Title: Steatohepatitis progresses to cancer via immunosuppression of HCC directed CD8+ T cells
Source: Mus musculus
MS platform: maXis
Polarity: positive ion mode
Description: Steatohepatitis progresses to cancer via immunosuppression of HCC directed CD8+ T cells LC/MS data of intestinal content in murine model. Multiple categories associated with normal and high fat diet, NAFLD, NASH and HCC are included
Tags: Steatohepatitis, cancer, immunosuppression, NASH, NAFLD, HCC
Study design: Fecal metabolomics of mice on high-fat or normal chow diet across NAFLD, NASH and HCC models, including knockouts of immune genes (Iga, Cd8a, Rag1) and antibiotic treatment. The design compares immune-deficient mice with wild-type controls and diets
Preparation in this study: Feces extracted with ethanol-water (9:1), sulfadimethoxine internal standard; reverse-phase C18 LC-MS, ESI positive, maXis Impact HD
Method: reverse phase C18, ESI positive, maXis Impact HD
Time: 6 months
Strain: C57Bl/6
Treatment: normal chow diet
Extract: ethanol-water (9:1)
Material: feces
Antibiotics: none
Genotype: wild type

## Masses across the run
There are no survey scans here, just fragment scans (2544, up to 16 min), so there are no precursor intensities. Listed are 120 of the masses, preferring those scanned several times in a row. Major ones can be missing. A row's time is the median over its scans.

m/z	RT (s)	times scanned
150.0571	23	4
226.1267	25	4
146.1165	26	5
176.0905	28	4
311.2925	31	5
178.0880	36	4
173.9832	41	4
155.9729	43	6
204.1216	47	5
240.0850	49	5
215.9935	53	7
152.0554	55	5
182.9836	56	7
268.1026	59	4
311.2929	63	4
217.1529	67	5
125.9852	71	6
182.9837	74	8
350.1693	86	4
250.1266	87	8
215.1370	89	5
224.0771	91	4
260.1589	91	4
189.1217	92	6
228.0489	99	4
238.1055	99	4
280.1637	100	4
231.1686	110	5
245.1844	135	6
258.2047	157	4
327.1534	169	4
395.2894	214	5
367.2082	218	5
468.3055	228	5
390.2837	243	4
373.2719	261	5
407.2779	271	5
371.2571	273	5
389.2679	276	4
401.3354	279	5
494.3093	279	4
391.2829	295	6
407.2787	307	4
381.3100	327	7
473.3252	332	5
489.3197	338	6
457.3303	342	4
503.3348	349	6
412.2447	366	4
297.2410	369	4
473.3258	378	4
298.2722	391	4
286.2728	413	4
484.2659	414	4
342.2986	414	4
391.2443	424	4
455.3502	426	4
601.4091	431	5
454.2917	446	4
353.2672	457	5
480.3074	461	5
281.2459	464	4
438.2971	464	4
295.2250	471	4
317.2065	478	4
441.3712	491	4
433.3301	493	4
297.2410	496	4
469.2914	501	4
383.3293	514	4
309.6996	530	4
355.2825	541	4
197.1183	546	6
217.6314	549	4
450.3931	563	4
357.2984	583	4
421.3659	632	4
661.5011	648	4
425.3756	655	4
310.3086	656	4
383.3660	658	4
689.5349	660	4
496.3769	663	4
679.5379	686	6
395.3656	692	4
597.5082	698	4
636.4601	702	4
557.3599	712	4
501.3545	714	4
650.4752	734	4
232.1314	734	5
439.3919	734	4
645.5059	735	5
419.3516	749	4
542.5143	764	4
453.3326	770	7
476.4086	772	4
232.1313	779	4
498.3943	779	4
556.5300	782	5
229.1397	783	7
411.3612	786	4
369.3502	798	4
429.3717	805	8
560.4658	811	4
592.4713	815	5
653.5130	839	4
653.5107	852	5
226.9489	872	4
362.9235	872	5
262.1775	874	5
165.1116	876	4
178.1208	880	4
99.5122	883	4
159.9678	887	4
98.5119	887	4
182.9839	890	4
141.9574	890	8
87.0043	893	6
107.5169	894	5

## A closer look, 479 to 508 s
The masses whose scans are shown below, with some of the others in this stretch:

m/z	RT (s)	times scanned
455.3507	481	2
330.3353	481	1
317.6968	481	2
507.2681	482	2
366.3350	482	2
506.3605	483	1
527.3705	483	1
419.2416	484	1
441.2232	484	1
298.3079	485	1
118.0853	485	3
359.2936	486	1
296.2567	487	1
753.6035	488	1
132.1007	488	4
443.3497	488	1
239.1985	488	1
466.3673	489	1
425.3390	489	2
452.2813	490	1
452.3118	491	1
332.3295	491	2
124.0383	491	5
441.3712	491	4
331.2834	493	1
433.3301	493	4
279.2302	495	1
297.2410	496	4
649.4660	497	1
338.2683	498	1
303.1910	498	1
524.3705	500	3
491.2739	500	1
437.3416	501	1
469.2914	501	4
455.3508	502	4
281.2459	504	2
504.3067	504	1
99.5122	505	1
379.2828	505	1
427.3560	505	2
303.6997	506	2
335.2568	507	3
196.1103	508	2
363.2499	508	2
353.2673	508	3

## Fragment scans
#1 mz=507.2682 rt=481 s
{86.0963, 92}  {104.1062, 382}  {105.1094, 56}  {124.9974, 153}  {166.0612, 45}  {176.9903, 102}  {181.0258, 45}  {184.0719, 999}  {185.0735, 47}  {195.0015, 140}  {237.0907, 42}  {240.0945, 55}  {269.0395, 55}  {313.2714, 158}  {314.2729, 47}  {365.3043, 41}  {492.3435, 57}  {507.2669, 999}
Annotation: By mass alone: 104.1062 C5H14NO+, 86.0963 C5H12N+. Often a marker: 104.1062 (choline); isomers are possible. No formula scored well. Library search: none.

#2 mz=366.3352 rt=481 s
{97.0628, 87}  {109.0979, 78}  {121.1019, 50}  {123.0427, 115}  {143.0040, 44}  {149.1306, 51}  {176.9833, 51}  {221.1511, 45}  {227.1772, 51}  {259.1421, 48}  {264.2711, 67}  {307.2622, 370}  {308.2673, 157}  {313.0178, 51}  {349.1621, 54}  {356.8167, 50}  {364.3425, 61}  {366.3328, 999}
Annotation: Tentative composition C23H44NO2+.

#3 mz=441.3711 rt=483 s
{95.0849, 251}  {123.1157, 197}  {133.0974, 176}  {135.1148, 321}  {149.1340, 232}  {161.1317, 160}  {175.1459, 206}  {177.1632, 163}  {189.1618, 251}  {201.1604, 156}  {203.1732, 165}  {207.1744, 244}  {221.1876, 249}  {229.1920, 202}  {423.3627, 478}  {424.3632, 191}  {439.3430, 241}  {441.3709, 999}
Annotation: Ion formula C30H49O2+; adduct and structure open. Estimated probability 1.00. Likely class: Prenol lipids.
Peak formulas, by exact mass: 441.3709 C30H49O2+ precursor; 229.1920 C17H25+; 221.1876 C15H25O+; 207.1744 C14H23O+; 189.1618 C14H21+; 177.1632 C13H21+; 175.1459 C13H19+; 161.1317 C12H17+; 135.1148 C10H15+; 123.1157 C9H15+; 95.0849 C7H11+

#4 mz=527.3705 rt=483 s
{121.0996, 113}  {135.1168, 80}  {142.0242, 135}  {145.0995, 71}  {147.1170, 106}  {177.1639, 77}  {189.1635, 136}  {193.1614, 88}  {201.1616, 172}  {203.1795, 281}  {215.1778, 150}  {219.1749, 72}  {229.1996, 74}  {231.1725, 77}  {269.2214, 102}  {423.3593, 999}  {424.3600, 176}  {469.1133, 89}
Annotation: Tentative composition C33H51O5+. Estimated probability 0.83.
Peak formulas, by exact mass: 423.3593 C30H47O+; 231.1725 C16H23O+; 215.1778 C16H23+; 203.1795 C15H23+; 201.1616 C15H21+; 189.1635 C14H21+; 177.1639 C13H21+; 147.1170 C11H15+; 145.0995 C11H13+; 142.0242 C6H6O4+•; 135.1168 C10H15+; 121.0996 C9H13+
Ranked candidates for C33H50O5 [M+H]+: CC1(C)CCC2(COC(=O)CC(=O)O)CCC3(C)C(=CCC4C5(C)CCC(=O)C(C)(C)C5CCC43C)C2C1, p=0.14; other, p=0.86

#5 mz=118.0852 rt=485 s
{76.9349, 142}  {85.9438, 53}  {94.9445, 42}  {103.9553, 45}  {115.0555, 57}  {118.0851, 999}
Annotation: Tentative composition C5H12NO2+. This scan alone may not settle the call.

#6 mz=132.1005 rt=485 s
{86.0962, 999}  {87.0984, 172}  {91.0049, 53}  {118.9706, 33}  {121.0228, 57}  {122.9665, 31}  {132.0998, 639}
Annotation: C6H14NO2+; most likely C6H13NO2 as [M+H]+. No structure assigned. Estimated probability 0.84. Likely class: Carboxylic acids and derivatives. This scan alone may not settle the call.
Peak formulas, by exact mass: 132.0998 C6H14NO2+ precursor; 86.0962 C5H12N+
Ranked candidates for C6H13NO2 [M+H]+: Leucine, CC(C)CC(N)C(=O)O, p=0.41; Isoleucine, CCC(C)C(N)C(=O)O, p=0.07; other, p=0.52

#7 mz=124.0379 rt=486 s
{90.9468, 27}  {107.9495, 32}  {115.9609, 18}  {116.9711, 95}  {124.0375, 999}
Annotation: Tentative composition C6H6NO2+. This scan alone may not settle the call.

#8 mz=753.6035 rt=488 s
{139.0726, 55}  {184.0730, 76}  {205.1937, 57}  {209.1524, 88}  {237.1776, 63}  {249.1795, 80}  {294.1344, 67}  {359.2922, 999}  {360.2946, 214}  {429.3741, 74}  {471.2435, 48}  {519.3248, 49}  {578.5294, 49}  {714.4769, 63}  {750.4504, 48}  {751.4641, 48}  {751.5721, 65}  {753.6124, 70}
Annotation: Tentative composition C48H81O6+. Estimated probability 0.82.
Peak formulas, by exact mass: 359.2922 C24H39O2+; 209.1524 C13H21O2+; 205.1937 C15H25+

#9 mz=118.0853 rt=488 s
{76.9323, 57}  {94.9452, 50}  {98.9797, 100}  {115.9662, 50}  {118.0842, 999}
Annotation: Tentative composition C5H12NO2+.

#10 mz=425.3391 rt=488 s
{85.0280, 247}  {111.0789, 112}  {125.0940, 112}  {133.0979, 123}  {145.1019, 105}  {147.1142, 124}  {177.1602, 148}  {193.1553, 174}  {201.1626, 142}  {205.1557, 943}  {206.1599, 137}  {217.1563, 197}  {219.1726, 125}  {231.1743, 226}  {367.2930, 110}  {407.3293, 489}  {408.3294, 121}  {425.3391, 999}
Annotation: C29H45O2+; most likely C29H44O2 as [M+H]+. No structure assigned. Estimated probability 0.75. Likely class: Prenol lipids.
Peak formulas, by exact mass: 425.3391 C29H45O2+ precursor; 407.3293 C29H43O+; 231.1743 C16H23O+; 219.1726 C15H23O+; 217.1563 C15H21O+; 205.1557 C14H21O+; 201.1626 C15H21+; 125.0940 C8H13O+; 111.0789 C7H11O+; 85.0280 C4H5O2+

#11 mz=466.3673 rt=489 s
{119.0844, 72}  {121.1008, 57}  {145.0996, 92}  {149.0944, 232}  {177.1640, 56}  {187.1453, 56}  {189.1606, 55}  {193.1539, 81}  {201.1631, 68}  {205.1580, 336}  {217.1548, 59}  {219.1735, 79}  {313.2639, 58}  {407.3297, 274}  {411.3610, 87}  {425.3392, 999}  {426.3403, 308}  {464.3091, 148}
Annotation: Tentative composition C31H48NO2+. This ion alone may not settle the call. Estimated probability 0.73.
Peak formulas, by exact mass: 425.3392 C29H45O2+; 411.3610 C29H47O+; 407.3297 C29H43O+; 219.1735 C15H23O+; 205.1580 C14H21O+; 201.1631 C15H21+; 149.0944 C10H13O+; 145.0996 C11H13+; 121.1008 C9H13+; 119.0844 C9H11+

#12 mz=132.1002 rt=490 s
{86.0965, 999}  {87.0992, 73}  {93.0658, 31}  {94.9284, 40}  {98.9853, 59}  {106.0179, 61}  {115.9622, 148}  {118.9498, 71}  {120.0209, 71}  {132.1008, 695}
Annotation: Tentatively Leucine, CC(C)CC(N)C(=O)O or a related isomer (C6H13NO2, [M+H]+). Estimated probability 0.51. Likely class: Carboxylic acids and derivatives.
Peak formulas, by exact mass: 132.1008 C6H14NO2+ precursor; 86.0965 C5H12N+

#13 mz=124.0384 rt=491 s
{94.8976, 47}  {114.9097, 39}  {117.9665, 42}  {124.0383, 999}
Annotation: Tentative composition C6H6NO2+.

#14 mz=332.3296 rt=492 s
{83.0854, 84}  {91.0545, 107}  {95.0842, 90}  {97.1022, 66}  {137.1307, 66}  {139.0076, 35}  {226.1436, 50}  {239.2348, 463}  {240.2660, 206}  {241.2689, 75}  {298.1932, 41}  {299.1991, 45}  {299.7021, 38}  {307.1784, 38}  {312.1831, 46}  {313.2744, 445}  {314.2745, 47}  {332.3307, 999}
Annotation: Tentative composition C23H42N+.

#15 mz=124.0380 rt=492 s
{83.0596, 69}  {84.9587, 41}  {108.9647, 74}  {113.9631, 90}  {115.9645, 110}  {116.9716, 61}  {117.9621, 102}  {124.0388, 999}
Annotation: Tentative composition C6H6NO2+. This scan alone may not settle the call.

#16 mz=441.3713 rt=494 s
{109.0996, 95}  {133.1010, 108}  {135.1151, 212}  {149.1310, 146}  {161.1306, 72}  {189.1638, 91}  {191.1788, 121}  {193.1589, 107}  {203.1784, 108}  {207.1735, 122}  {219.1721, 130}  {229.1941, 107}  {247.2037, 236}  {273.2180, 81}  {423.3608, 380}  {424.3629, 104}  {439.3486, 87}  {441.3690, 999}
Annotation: Tentatively Soyaspongenol C, CC1(C)C=CC2(C)CCC3(C)C(=CCC4C5(C)CCC(O)C(C)(CO)C5CCC43C)C2C1 or a related isomer (C30H48O2, [M+H]+). Estimated probability 0.56. Likely class: Prenol lipids.
Peak formulas, by exact mass: 441.3690 C30H49O2+ precursor; 423.3608 C30H47O+; 273.2180 C19H29O+; 247.2037 C17H27O+; 229.1941 C17H25+; 219.1721 C15H23O+; 207.1735 C14H23O+; 203.1784 C15H23+; 191.1788 C14H23+; 189.1638 C14H21+; 161.1306 C12H17+; 149.1310 C11H17+; 135.1151 C10H15+; 133.1010 C10H13+; 109.0996 C8H13+
Ranked candidates for C30H48O2 [M+H]+: Soyaspongenol C, CC1(C)C=CC2(C)CCC3(C)C(=CCC4C5(C)CCC(O)C(C)(CO)C5CCC43C)C2C1, p=0.27; CC1(C)CCC23CCC4(C)C(CCC5C6(C)CC(=O)CC(C)(C)C6CCC54C)C2C1OC3, p=0.11; allobetulone, CC1(C)CCC23CCC4(C)C(CCC5C6(C)CCC(=O)C(C)(C)C6CCC54C)C2C1OC3, p=0.08; other, p=0.54

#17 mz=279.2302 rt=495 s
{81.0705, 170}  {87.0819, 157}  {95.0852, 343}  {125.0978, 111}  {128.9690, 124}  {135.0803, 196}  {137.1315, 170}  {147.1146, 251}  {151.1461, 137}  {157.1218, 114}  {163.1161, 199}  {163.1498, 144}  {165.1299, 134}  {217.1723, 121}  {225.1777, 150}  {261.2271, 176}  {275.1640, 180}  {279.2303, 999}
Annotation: Tentative composition C18H31O2+.

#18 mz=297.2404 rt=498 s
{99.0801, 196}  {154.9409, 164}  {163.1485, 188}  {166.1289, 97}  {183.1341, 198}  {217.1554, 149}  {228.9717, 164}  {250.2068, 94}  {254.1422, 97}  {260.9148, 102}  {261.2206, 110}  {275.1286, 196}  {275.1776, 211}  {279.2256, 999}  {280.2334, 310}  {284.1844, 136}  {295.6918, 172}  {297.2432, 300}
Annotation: Tentative composition C18H33O3+.

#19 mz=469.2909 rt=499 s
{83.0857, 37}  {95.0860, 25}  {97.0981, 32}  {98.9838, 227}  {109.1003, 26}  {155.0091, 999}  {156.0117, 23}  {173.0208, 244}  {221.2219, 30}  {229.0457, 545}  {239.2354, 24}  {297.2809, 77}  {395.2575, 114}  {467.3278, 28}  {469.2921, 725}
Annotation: Lipid LPG O-16:1 (C22H45O8P, [M+H]+); chains and positions are not fixed. Estimated probability 0.93.
Peak formulas, by exact mass: 469.2921 C22H46O8P+ precursor; 229.0457 C6H14O7P+; 155.0091 C3H8O5P+; 98.9838 H4O4P+

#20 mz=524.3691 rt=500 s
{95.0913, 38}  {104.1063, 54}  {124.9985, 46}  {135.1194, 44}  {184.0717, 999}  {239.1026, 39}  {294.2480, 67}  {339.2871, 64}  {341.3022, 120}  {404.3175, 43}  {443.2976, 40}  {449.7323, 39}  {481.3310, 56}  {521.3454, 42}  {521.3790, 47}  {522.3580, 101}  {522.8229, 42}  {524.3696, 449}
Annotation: Level 3: LPC 18:0 | C26H54NO7P | [M+H]+.
Peak formulas, by exact mass: 524.3696 C26H55NO7P+ precursor; 341.3022 C21H41O3+; 339.2871 C21H39O3+; 184.0717 C5H15NO4P+; 124.9985 C2H6O4P+; 104.1063 C5H14NO+

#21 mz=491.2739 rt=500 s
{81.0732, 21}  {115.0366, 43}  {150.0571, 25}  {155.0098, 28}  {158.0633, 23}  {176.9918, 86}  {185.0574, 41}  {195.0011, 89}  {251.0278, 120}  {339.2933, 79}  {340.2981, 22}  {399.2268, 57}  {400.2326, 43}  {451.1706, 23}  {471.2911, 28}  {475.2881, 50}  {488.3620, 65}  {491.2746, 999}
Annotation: Appears at about the same time as scan 19, and the two masses fit one molecule, C22H45O8P, as [M+H]+ there and [M+Na]+ here. The ion is then C22H45NaO8P+.

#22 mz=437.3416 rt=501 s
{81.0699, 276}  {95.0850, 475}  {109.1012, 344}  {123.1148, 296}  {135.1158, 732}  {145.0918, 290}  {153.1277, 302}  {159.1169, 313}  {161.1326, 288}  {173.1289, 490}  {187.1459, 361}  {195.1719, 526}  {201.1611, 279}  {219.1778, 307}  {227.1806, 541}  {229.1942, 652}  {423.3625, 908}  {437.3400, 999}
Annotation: Ion formula C30H45O2+; adduct and structure open. Estimated probability 1.00.
Peak formulas, by exact mass: 437.3400 C30H45O2+ precursor; 229.1942 C17H25+; 201.1611 C15H21+; 195.1719 C13H23O+; 187.1459 C14H19+; 161.1326 C12H17+; 159.1169 C12H15+; 135.1158 C10H15+; 123.1148 C9H15+; 109.1012 C8H13+; 95.0850 C7H11+; 81.0699 C6H9+

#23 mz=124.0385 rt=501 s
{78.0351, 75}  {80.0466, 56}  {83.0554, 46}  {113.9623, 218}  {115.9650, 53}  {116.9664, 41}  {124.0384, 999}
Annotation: Tentative composition C6H6NO2+. This scan alone may not settle the call.

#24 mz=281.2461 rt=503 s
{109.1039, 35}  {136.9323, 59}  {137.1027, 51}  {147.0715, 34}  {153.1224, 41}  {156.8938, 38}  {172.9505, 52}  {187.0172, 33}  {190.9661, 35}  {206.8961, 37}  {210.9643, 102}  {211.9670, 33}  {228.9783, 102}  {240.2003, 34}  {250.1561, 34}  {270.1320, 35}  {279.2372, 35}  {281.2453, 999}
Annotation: Tentative composition C18H33O2+. This scan alone may not settle the call.

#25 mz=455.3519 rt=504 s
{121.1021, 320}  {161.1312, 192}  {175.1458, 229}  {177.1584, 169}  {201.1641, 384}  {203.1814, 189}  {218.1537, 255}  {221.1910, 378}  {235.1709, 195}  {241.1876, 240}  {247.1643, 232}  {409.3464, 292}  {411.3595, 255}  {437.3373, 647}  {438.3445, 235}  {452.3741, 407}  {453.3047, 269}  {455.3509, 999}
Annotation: Ion formula C30H47O3+; adduct and structure open.

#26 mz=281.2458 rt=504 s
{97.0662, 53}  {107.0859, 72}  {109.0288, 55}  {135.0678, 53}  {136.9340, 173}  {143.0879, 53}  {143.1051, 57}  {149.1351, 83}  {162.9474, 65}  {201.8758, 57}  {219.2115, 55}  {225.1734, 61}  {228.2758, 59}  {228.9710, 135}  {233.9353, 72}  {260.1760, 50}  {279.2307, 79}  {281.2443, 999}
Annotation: Tentative composition C18H33O2+.

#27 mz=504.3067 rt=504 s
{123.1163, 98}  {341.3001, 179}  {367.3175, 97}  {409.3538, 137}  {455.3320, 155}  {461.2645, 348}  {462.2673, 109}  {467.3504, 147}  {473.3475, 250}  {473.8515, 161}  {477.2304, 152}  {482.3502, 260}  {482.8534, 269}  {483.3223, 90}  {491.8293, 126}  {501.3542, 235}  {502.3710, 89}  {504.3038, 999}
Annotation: Ion formula C23H48NNaO7P+; adduct and structure open. This scan alone may not settle the call.

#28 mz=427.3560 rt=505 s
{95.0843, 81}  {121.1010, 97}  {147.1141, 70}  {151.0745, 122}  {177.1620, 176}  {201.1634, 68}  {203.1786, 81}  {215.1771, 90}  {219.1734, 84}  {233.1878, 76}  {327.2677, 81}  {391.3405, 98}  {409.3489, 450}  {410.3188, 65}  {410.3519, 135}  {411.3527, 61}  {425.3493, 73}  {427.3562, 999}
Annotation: Ion formula C29H47O2+; adduct and structure open. This scan alone may not settle the call.

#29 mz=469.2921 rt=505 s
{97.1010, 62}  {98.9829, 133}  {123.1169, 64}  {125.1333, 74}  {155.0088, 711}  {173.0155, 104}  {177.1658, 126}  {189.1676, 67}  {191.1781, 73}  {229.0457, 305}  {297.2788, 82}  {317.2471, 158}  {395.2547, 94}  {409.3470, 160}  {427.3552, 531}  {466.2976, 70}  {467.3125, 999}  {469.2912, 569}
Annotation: Tentative composition C22H46O8P+. This scan alone may not settle the call.

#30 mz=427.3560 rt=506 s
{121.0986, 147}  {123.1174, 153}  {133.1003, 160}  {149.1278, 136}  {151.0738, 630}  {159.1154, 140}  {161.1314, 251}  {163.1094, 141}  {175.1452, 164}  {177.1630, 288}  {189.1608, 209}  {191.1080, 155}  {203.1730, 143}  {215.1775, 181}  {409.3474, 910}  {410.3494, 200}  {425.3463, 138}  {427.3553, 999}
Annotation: C29H47O2+; most likely C29H46O2 as [M+H]+. No structure assigned.

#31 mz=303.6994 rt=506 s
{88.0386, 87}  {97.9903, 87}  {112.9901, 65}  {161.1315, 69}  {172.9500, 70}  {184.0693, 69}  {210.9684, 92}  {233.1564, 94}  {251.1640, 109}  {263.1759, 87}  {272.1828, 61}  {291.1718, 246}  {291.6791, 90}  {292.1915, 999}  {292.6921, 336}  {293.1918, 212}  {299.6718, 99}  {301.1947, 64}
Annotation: By mass alone: 88.0386 C3H6NO2+. No formula scored well. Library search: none.

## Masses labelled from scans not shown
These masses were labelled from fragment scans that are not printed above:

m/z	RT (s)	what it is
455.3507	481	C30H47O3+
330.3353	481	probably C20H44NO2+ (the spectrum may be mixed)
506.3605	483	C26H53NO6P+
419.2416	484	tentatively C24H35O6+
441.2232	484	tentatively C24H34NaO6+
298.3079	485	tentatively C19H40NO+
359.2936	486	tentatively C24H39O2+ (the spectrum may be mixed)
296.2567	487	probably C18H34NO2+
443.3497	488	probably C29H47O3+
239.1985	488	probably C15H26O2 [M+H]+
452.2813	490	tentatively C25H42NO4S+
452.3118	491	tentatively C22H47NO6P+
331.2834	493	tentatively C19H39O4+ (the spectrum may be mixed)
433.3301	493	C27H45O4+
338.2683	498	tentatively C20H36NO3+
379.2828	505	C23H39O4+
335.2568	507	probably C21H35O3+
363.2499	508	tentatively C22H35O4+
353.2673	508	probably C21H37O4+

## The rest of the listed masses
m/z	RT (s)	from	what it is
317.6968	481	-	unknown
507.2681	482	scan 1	unknown
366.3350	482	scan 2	tentatively C23H44NO2+
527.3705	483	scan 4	tentatively C33H51O5+
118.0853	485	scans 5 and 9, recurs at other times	tentatively C5H12NO2+ (perhaps background, or a peak's tail)
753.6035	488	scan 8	tentatively C48H81O6+
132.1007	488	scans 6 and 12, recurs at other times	tentatively Leucine or an isomer, C6H13NO2 [M+H]+ (perhaps background, or a peak's tail)
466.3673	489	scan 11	tentatively C31H48NO2+
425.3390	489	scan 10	probably C29H44O2 [M+H]+
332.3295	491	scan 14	tentatively C23H42N+
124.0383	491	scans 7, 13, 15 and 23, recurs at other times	tentatively C6H6NO2+ (perhaps background, or a peak's tail)
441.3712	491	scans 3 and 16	tentatively Soyaspongenol C or an isomer, C30H48O2 [M+H]+
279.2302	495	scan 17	tentatively C18H31O2+
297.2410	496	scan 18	tentatively C18H33O3+
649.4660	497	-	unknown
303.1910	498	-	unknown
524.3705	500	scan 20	LPC 18:0, C26H54NO7P [M+H]+
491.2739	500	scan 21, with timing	probably [M+Na]+ of the molecule that gives 469.2914 (LPG O-16:1)
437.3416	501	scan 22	C30H45O2+
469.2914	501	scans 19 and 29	LPG O-16:1, C22H45O8P [M+H]+
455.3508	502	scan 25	probably C30H47O3+
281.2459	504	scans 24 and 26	tentatively C18H33O2+
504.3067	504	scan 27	probably C23H48NNaO7P+
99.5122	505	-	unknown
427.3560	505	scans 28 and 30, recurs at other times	probably C29H46O2 [M+H]+ (perhaps background, or a peak's tail)
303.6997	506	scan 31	unknown
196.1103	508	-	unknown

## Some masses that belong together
- At 501 s, 2 masses probably come from one molecule, LPG O-16:1 (C22H45O8P): 469.2914 [M+H]+ and 491.2739 [M+Na]+.